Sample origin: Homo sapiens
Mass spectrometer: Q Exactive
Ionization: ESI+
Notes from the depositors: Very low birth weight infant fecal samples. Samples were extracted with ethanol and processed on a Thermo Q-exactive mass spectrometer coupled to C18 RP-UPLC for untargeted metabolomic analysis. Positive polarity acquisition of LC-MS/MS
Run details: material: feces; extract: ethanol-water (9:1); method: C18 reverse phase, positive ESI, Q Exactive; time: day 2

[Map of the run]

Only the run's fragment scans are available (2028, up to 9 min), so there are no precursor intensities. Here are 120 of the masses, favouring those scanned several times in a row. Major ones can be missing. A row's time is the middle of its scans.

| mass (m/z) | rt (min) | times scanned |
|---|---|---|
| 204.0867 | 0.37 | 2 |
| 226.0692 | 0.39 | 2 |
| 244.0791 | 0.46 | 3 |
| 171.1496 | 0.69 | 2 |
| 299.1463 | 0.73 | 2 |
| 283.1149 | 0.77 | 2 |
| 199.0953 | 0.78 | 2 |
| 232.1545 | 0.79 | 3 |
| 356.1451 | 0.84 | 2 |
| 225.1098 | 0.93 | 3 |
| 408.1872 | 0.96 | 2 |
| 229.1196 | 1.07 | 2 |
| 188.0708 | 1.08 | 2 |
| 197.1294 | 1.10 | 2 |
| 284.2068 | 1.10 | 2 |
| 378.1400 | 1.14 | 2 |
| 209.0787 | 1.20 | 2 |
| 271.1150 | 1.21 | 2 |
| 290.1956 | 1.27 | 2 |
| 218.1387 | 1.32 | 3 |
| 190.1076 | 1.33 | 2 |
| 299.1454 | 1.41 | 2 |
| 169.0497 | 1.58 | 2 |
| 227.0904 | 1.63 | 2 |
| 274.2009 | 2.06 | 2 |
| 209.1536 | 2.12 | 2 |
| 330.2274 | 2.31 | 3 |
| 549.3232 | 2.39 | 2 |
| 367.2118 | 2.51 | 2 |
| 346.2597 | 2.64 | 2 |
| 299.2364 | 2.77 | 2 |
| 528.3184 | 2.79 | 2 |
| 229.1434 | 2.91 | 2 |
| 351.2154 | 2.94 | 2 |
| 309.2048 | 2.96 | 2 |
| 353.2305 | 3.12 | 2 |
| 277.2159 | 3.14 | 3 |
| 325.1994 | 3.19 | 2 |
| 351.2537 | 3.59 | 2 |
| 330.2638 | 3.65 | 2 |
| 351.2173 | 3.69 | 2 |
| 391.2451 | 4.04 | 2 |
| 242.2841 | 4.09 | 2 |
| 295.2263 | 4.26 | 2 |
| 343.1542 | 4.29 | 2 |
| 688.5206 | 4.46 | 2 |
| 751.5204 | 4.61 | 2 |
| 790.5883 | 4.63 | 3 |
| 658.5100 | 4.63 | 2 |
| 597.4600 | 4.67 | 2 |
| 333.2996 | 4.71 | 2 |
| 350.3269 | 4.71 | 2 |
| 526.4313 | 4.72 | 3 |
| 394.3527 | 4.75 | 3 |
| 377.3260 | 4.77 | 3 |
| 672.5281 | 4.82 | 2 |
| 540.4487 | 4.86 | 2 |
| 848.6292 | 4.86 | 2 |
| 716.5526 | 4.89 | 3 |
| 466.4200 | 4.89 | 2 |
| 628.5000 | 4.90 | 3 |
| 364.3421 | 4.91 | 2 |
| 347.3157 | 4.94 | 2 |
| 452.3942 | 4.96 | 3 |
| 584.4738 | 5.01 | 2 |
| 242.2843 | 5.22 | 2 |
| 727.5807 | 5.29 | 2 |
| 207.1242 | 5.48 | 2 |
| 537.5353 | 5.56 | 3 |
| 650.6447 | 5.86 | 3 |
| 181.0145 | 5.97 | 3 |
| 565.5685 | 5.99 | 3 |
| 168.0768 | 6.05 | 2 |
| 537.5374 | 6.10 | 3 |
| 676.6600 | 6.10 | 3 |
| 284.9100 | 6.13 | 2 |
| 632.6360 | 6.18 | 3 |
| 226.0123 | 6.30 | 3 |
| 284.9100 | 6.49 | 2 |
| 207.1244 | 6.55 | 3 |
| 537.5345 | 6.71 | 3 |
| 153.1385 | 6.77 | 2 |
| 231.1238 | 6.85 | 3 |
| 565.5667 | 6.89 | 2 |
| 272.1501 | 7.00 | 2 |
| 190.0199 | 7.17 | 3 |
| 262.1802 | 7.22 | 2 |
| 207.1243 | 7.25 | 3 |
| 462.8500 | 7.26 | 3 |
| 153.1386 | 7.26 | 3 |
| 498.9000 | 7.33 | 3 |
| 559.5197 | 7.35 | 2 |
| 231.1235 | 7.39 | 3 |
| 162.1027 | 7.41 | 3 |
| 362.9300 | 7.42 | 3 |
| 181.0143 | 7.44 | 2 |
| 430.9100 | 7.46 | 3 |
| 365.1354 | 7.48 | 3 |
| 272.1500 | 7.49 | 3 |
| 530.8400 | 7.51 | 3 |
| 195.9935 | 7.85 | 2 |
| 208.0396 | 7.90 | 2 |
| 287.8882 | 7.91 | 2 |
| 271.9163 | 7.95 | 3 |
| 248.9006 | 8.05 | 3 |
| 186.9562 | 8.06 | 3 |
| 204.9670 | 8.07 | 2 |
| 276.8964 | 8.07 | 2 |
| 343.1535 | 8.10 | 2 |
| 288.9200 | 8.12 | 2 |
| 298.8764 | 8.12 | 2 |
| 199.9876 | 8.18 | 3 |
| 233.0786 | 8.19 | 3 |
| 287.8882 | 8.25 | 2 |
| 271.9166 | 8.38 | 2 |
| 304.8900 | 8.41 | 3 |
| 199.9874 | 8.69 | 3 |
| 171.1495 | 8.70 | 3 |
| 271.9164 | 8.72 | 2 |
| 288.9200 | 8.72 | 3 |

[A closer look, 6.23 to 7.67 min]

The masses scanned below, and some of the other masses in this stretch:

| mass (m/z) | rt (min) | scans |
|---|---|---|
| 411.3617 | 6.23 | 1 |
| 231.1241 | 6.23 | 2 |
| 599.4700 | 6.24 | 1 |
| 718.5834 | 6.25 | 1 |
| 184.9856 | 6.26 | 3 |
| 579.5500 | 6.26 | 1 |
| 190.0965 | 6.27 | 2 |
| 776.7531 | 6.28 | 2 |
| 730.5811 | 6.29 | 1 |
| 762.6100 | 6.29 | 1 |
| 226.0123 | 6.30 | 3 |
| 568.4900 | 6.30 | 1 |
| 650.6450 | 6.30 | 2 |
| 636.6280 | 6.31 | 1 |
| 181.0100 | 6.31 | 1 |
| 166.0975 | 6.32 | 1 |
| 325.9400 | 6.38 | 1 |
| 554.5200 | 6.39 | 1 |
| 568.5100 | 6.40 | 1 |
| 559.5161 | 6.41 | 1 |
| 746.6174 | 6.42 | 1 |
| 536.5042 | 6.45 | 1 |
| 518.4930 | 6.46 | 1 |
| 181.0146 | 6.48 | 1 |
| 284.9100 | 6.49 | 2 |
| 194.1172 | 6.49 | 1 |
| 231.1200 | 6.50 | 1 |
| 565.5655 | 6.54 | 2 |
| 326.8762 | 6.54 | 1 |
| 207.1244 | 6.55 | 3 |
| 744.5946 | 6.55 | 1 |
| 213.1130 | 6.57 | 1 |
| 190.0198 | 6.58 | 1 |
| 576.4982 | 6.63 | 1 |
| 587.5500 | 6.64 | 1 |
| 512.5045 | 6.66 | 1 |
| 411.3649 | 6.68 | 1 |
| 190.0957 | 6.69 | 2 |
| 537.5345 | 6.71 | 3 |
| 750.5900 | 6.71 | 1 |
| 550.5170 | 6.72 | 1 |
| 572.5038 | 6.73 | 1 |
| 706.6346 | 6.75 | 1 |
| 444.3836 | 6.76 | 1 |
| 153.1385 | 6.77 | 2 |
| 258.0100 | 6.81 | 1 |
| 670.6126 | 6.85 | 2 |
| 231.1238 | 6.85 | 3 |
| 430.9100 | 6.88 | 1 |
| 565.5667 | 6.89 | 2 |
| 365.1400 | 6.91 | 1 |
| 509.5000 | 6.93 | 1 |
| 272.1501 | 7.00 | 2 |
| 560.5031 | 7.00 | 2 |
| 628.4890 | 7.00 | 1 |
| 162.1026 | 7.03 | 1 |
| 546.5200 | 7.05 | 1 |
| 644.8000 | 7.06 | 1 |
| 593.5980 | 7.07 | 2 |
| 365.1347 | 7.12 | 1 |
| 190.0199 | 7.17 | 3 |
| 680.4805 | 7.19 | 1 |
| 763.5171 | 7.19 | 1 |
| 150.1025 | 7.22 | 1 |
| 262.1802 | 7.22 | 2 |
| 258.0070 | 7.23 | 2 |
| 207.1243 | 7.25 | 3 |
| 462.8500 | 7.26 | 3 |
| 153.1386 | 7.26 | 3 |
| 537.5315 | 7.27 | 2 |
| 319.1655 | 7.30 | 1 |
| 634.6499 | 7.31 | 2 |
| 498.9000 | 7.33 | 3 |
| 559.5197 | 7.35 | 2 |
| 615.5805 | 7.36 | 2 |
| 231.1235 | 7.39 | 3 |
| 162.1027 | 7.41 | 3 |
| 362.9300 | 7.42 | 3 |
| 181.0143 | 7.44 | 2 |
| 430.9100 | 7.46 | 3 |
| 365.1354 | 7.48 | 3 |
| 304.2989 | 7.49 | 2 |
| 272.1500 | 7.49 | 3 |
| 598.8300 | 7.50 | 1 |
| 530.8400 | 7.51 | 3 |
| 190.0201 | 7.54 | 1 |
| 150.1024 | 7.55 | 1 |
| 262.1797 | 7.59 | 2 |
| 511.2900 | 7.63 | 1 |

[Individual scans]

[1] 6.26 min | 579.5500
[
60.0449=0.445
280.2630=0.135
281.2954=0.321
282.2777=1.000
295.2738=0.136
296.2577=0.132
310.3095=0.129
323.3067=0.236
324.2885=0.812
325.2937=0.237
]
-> C36H71N2O3+; most likely C36H70N2O3 as [M+H]+. No structure assigned. (p = 0.82).
Candidates for C36H70N2O3 [M+H]+, with the chance of each:
- CCCCCCCCCCCCCCCC(=O)NCCN(C(C)=O)C(=O)CCCCCCCCCCCCCCC (in silico), p=0.13
- CCCCCCCCCCCCCCCC(=O)N(CCNC(C)=O)C(=O)CCCCCCCCCCCCCCC (in silico), p=0.03
- something else, p=0.84
Peak assignments:
- 324.2885 = C20H38NO2+
- 323.3067 = C20H39N2O+
- 310.3095 = C20H40NO+
- 296.2577 = C18H34NO2+
- 295.2738 = C18H35N2O+
- 282.2777 = C18H36NO+
- 281.2954 = C18H37N2+
- 280.2630 = C18H34NO+
- 60.0449 = C2H6NO+

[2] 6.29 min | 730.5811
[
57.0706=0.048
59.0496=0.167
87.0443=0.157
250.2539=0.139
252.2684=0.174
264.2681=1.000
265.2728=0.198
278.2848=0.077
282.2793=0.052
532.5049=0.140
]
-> Ion formula probably C41H80NO9+. Another ion of the same compound would help confirm this. (p = 0.50).
Peak assignments:
- 282.2793 = C18H36NO+
- 278.2848 = C19H36N+
- 264.2681 = C18H34N+
- 252.2684 = C17H34N+
- 250.2539 = C17H32N+
- 87.0443 = C4H7O2+
- 59.0496 = C3H7O+
- 57.0706 = C4H9+

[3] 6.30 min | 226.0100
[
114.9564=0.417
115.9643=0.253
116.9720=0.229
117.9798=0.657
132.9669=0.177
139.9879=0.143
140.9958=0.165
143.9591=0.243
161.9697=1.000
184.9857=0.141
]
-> Reads as inorganic or metal-containing ion. (p = 0.80)

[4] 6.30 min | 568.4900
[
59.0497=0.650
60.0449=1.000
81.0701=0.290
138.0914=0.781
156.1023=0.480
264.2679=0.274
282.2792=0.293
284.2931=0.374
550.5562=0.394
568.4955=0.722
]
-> Tentative formulas, best first: C34H66NO5+ 0.78. Top candidate: [M+H]+ of C34H65NO5. Assuming C34H66NO5+: fragment formulas: 284.2931 C18H38NO+, 282.2792 C18H36NO+, 264.2679 C18H34N+, 156.1023 C8H14NO2+, 138.0914 C8H12NO+, 81.0701 C6H9+, 60.0449 C2H6NO+, 59.0497 C3H7O+.

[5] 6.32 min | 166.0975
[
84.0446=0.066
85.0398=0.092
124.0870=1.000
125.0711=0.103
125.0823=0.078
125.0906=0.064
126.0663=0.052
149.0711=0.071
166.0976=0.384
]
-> Composition C8H12N3O+; not identified further. A better scan would help confirm this. (p = 0.92).
Peak assignments:
- 166.0976 = precursor
- 149.0711 = C8H9N2O+ loss of NH3
- 126.0663 = C5H8N3O+ loss of C3H4
- 125.0711 = C6H9N2O+ loss of C2H3N
- 124.0870 = C6H10N3+ loss of C2H2O
- 85.0398 = C3H5N2O+ loss of C5H7N
- 84.0446 = C4H6NO+ loss of C4H6N2

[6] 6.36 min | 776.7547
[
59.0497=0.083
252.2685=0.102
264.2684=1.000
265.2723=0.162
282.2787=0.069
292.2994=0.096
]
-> C50H98NO4+; most likely C50H97NO4 as [M+H]+. No structure assigned. (p = 0.76).
Peak assignments:
- 292.2994 = C20H38N+
- 282.2787 = C18H36NO+
- 264.2684 = C18H34N+
- 252.2685 = C17H34N+
- 59.0497 = C3H7O+

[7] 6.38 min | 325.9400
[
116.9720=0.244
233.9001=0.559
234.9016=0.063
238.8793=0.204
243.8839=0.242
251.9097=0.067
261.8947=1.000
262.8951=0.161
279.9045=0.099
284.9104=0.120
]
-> Reads as inorganic or metal-containing ion. (p = 0.80)

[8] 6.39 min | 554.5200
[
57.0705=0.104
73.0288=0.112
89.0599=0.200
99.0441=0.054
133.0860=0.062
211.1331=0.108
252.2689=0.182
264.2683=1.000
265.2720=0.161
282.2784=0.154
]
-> Small ions: 89.0599 C4H9O2+, 73.0288 C3H5O2+, 57.0705 C4H9+.

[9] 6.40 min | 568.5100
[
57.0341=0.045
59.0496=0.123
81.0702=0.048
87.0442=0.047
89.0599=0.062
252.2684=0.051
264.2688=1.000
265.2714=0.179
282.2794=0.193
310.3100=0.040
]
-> Tentatively the lipid Cer 38:5;O2 (C38H67NO3, [M+H-H2O]+). (p = 0.65).
Peak assignments:
- 310.3100 = C20H40NO+
- 282.2794 = C18H36NO+
- 264.2688 = C18H34N+
- 252.2684 = C17H34N+
- 87.0442 = C4H7O2+
- 81.0702 = C6H9+
- 59.0496 = C3H7O+
- 57.0341 = C3H5O+

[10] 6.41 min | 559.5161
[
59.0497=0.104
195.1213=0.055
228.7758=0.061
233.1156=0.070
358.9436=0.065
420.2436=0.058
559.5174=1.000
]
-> Ion formula probably C36H67N2O2+. A better scan would help confirm this.

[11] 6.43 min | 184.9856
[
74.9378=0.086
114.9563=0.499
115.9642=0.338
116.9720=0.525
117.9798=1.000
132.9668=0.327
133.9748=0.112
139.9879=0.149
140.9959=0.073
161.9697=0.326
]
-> Reads as inorganic or metal-containing ion. (p = 0.80)

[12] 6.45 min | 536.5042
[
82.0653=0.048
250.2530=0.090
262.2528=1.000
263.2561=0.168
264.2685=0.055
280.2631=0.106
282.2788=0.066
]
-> Tentatively the lipid Cer 34:2;O2 (C34H65NO3, [M+H]+). (p = 0.54).
Peak assignments:
- 282.2788 = C18H36NO+
- 280.2631 = C18H34NO+
- 264.2685 = C18H34N+
- 262.2528 = C18H32N+
- 250.2530 = C17H32N+
- 82.0653 = C5H8N+

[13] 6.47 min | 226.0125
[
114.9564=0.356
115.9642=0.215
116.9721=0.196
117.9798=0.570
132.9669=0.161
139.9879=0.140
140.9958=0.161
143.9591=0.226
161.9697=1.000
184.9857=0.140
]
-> Reads as inorganic or metal-containing ion. (p = 0.80)

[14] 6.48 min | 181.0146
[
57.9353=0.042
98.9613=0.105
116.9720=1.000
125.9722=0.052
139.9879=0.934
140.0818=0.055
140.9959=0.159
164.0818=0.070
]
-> Reads as inorganic or metal-containing ion. (p = 0.80)

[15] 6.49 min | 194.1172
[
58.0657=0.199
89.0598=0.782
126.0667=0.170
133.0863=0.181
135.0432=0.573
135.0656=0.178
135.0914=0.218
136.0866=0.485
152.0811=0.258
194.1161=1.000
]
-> Ion formula probably C11H16NO2+. A better scan would help confirm this.

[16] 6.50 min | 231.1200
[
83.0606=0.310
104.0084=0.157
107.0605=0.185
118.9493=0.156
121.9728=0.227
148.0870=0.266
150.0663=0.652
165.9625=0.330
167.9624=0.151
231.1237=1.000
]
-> Small ions: 107.0605 C6H7N2+, 83.0606 C4H7N2+.

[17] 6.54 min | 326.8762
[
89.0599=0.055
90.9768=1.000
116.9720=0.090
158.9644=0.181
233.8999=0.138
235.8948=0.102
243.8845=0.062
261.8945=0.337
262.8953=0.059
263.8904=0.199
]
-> Reads as inorganic or metal-containing ion. (p = 0.80)

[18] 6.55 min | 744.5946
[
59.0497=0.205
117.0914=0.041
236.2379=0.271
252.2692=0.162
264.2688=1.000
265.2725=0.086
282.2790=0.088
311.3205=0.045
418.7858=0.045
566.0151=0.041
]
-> C42H82NO9+; most likely C42H81NO9 as [M+H]+. No structure assigned. (p = 0.81). Class: Sphingolipids. A better scan would help confirm this.
Peak assignments:
- 282.2790 = C18H36NO+
- 264.2688 = C18H34N+
- 252.2692 = C17H34N+
- 236.2379 = C16H30N+
- 117.0914 = C6H13O2+
- 59.0497 = C3H7O+

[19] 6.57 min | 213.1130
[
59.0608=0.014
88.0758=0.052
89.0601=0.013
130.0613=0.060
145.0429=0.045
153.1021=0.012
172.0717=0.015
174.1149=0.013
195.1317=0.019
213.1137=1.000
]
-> Small ions: 89.0601 C4H9O2+, 88.0758 C4H10NO+, 59.0608 C2H7N2+.

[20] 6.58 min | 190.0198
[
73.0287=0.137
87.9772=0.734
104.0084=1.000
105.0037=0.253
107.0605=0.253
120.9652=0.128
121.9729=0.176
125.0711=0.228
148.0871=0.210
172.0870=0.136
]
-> Not annotated.

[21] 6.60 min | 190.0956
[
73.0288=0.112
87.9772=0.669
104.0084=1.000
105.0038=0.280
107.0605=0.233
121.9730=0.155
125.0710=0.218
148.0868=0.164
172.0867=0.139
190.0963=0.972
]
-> No annotation.

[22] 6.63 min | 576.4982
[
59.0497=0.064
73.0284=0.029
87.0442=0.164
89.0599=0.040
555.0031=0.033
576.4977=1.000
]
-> Lipid Cer 34:1;O3 (C34H67NO4, [M+Na]+); chains and positions are not fixed. Another ion of the same compound would help confirm this. (p = 0.91).
Peak assignments:
- 576.4977 = precursor
- 87.0442 = C4H7O2+
- 73.0284 = C3H5O2+
- 59.0497 = C3H7O+

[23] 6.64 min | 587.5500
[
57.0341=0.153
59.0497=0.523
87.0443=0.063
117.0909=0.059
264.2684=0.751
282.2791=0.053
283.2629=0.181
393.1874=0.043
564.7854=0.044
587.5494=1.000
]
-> Tentative formulas, best first: C38H71N2O2+ 0.36. Small ions: 87.0443 C4H7O2+, 59.0497 C3H7O+, 57.0341 C3H5O+.

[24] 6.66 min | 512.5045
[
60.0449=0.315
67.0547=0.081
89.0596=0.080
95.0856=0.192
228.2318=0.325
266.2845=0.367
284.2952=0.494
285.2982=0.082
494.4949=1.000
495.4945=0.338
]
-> [M+H]+ of C32H65NO3. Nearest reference: Cer 32:0;O2; the fit is partial. Class: ceramide.
Peak assignments:
- 494.4949 = C32H64NO2+ loss of H2O
- 284.2952 = C18H38NO+
- 266.2845 = C18H36N+
- 228.2318 = C14H30NO+
- 95.0856 = C7H11+

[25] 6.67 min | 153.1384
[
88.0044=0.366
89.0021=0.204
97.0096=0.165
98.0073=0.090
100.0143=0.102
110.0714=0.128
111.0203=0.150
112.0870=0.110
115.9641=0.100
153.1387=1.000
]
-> Ion formula probably C9H17N2+. A better scan would help confirm this.

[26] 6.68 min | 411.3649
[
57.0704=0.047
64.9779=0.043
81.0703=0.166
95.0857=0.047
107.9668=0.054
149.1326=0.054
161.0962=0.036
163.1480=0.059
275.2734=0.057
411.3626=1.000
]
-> C29H47O+; most likely C29H46O as [M+H]+. No structure assigned. A better scan would help confirm this. (p = 0.73).
Candidates for C29H46O [M+H]+, with the chance of each:
- Stigmasta-3,5-dien-7-one, CCC(CCC(C)C1CCC2C3C(=O)C=C4C=CCCC4(C)C3CCC12C)C(C)C, p=0.35
- CCC(CCC(C)C1CCC2C3CC=C4CC(=O)C=CC4(C)C3CCC12C)C(C)C, p=0.13
- CCC(CCC(C)C1CCC2C3CC(=O)C4=CC=CCC4(C)C3CCC12C)C(C)C, p=0.03
- 2,4-Methylene cholesterol, C=C1CC2(C)C(=CCC3C2CCC2(C)C(C(C)CCCC(C)C)CCC32)C(=C)C1O, p=0.03
- something else, p=0.46
Peak assignments:
- 411.3626 = precursor
- 275.2734 = C20H35+ loss of C9H12O
- 163.1480 = C12H19+
- 161.0962 = C11H13O+
- 149.1326 = C11H17+
- 95.0857 = C7H11+
- 81.0703 = C6H9+
- 57.0704 = C4H9+

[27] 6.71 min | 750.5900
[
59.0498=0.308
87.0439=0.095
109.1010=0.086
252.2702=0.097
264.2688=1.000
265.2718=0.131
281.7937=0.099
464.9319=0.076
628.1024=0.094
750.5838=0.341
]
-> Tentatively the lipid HexCer 38:4;O2 (C44H79NO8, [M+H]+). (p = 0.57).
Peak assignments:
- 750.5838 = precursor
- 264.2688 = C18H34N+
- 252.2702 = C17H34N+
- 109.1010 = C8H13+
- 87.0439 = C4H7O2+
- 59.0498 = C3H7O+

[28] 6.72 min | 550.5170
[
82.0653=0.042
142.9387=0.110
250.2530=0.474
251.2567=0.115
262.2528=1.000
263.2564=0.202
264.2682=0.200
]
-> C35H68NO3+; most likely C35H67NO3 as [M+H]+. No structure assigned. (p = 1.00).
Peak assignments:
- 264.2682 = C18H34N+
- 262.2528 = C18H32N+
- 250.2530 = C17H32N+
- 82.0653 = C5H8N+

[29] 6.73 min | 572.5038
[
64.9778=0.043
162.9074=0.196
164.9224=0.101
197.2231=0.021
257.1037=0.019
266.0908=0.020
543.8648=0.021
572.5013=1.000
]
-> Composition C35H67NNaO3+; not identified further. Another ion of the same compound would help confirm this.

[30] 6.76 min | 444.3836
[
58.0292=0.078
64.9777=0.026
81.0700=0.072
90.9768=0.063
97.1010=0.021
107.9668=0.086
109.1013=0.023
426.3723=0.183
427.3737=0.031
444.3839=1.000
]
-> Composition C29H50NO2+; not identified further. (p = 0.94).
Peak assignments:
- 444.3839 = precursor
- 426.3723 = C29H48NO+ loss of H2O
- 109.1013 = C8H13+
- 97.1010 = C7H13+
- 81.0700 = C6H9+
- 58.0292 = C2H4NO+

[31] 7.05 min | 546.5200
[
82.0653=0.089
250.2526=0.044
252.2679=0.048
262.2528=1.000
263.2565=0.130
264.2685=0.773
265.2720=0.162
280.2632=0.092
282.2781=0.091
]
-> C36H68NO2+; most likely C36H69NO3 as [M+H-H2O]+. No structure assigned. (p = 0.99). Class: Sphingolipids.
Peak assignments:
- 282.2781 = C18H36NO+
- 280.2632 = C18H34NO+
- 264.2685 = C18H34N+
- 262.2528 = C18H32N+
- 252.2679 = C17H34N+
- 250.2526 = C17H32N+
- 82.0653 = C5H8N+

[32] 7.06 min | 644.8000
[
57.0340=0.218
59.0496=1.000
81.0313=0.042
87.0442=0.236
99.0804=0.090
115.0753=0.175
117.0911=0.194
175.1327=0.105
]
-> Small ions: 87.0442 C4H7O2+, 59.0496 C3H7O+, 57.0340 C3H5O+.

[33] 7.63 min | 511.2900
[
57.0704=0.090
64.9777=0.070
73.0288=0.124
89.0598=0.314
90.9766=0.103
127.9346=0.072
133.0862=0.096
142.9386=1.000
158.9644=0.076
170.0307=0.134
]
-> Small ions: 89.0598 C4H9O2+, 73.0288 C3H5O2+, 57.0704 C4H9+.

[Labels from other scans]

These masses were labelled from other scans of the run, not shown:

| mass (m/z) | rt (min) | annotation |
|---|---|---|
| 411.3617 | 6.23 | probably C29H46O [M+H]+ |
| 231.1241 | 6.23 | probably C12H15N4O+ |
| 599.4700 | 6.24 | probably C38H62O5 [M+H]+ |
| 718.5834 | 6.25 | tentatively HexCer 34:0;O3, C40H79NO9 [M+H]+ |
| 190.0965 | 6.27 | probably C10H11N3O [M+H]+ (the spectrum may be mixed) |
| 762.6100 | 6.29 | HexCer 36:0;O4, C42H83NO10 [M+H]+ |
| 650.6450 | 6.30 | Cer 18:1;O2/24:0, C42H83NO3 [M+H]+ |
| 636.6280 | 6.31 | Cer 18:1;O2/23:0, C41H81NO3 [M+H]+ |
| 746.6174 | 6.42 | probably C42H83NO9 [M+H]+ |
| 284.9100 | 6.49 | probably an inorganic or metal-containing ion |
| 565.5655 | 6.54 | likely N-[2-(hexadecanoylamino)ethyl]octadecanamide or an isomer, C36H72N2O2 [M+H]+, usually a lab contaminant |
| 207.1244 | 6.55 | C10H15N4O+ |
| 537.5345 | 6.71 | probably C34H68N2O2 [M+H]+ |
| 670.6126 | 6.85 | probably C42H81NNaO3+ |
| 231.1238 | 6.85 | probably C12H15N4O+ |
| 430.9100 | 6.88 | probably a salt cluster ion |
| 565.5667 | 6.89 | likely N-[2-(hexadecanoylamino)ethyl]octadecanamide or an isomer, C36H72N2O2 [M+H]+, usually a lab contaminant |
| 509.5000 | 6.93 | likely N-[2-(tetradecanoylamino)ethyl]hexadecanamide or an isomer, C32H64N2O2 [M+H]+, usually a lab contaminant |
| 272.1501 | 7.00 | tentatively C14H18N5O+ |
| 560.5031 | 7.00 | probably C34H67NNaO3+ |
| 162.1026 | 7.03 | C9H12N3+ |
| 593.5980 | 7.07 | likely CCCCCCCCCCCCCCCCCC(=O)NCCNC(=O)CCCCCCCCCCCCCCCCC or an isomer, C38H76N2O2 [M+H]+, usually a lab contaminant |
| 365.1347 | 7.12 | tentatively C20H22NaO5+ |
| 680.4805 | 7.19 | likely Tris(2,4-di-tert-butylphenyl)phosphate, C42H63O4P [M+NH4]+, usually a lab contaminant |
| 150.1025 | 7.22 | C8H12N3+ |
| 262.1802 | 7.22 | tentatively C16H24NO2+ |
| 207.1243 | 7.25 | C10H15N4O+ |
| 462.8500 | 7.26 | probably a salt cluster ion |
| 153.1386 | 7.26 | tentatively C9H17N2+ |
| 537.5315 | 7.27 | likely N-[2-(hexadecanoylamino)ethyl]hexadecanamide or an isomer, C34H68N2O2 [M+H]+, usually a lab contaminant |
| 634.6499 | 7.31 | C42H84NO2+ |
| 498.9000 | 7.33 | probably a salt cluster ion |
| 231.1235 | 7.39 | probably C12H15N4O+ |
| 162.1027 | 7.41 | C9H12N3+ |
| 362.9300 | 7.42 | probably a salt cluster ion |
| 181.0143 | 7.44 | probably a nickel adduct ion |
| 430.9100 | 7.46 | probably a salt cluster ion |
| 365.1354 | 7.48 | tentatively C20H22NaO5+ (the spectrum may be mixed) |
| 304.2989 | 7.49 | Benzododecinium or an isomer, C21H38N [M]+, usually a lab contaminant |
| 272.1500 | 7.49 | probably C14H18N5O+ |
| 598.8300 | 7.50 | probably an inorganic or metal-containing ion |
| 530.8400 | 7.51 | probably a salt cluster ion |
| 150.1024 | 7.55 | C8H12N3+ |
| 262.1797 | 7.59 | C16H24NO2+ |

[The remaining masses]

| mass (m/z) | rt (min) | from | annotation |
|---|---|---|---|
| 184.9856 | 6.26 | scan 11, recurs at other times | probably an inorganic or metal-containing ion (perhaps background, or a peak's tail) |
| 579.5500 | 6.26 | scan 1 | probably C36H70N2O3 [M+H]+ |
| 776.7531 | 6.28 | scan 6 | probably C50H97NO4 [M+H]+ |
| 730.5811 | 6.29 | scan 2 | tentatively C41H80NO9+ |
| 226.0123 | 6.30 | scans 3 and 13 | probably an inorganic or metal-containing ion |
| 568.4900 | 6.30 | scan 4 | unknown |
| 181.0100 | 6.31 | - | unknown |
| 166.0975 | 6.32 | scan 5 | probably C8H12N3O+ |
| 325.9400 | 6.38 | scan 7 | probably an inorganic or metal-containing ion |
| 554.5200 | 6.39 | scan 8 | unknown |
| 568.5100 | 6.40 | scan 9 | tentatively Cer 38:5;O2, C38H67NO3 [M+H-H2O]+ |
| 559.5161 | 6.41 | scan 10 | tentatively C36H67N2O2+ |
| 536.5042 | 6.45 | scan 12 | tentatively Cer 34:2;O2, C34H65NO3 [M+H]+ |
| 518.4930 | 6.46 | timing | probably [M+H-H2O]+ of the molecule that gives 536.5042 (tentatively Cer 34:2;O2) |
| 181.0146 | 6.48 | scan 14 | probably an inorganic or metal-containing ion |
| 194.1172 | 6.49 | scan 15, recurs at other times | tentatively C11H16NO2+ (perhaps background, or a peak's tail) |
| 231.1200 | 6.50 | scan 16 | unknown |
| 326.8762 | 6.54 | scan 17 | probably an inorganic or metal-containing ion |
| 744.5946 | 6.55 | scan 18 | probably C42H81NO9 [M+H]+ |
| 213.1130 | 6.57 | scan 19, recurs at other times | unknown (perhaps background, or a peak's tail) |
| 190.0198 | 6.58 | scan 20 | unknown |
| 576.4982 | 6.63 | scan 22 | likely Cer 34:1;O3, C34H67NO4 [M+Na]+ |
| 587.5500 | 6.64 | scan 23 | unknown |
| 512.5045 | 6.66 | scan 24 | tentatively Cer 32:0;O2 or an isomer, C32H65NO3 [M+H]+ |
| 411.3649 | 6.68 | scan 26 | probably C29H46O [M+H]+ |
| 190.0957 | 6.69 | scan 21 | unknown |
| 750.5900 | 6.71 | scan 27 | tentatively HexCer 38:4;O2, C44H79NO8 [M+H]+ |
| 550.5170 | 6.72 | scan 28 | probably C35H67NO3 [M+H]+ |
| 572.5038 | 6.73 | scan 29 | probably C35H67NNaO3+ |
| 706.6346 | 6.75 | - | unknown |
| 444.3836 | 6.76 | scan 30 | C29H50NO2+ |
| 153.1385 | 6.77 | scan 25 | tentatively C9H17N2+ |
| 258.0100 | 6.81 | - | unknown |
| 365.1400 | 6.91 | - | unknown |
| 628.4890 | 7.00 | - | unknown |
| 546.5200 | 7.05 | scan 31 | probably C36H69NO3 [M+H-H2O]+ |
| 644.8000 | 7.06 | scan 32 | unknown |
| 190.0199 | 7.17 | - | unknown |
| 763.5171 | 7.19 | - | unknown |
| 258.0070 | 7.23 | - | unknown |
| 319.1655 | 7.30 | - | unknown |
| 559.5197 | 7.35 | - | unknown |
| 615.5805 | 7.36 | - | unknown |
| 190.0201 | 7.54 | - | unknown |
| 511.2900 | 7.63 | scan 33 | unknown |

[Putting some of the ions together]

- At 6.45 min, 2 masses probably come from one molecule, tentatively Cer 34:2;O2 (C34H65NO3): 536.5042 [M+H]+ and 518.4930 [M+H-H2O]+.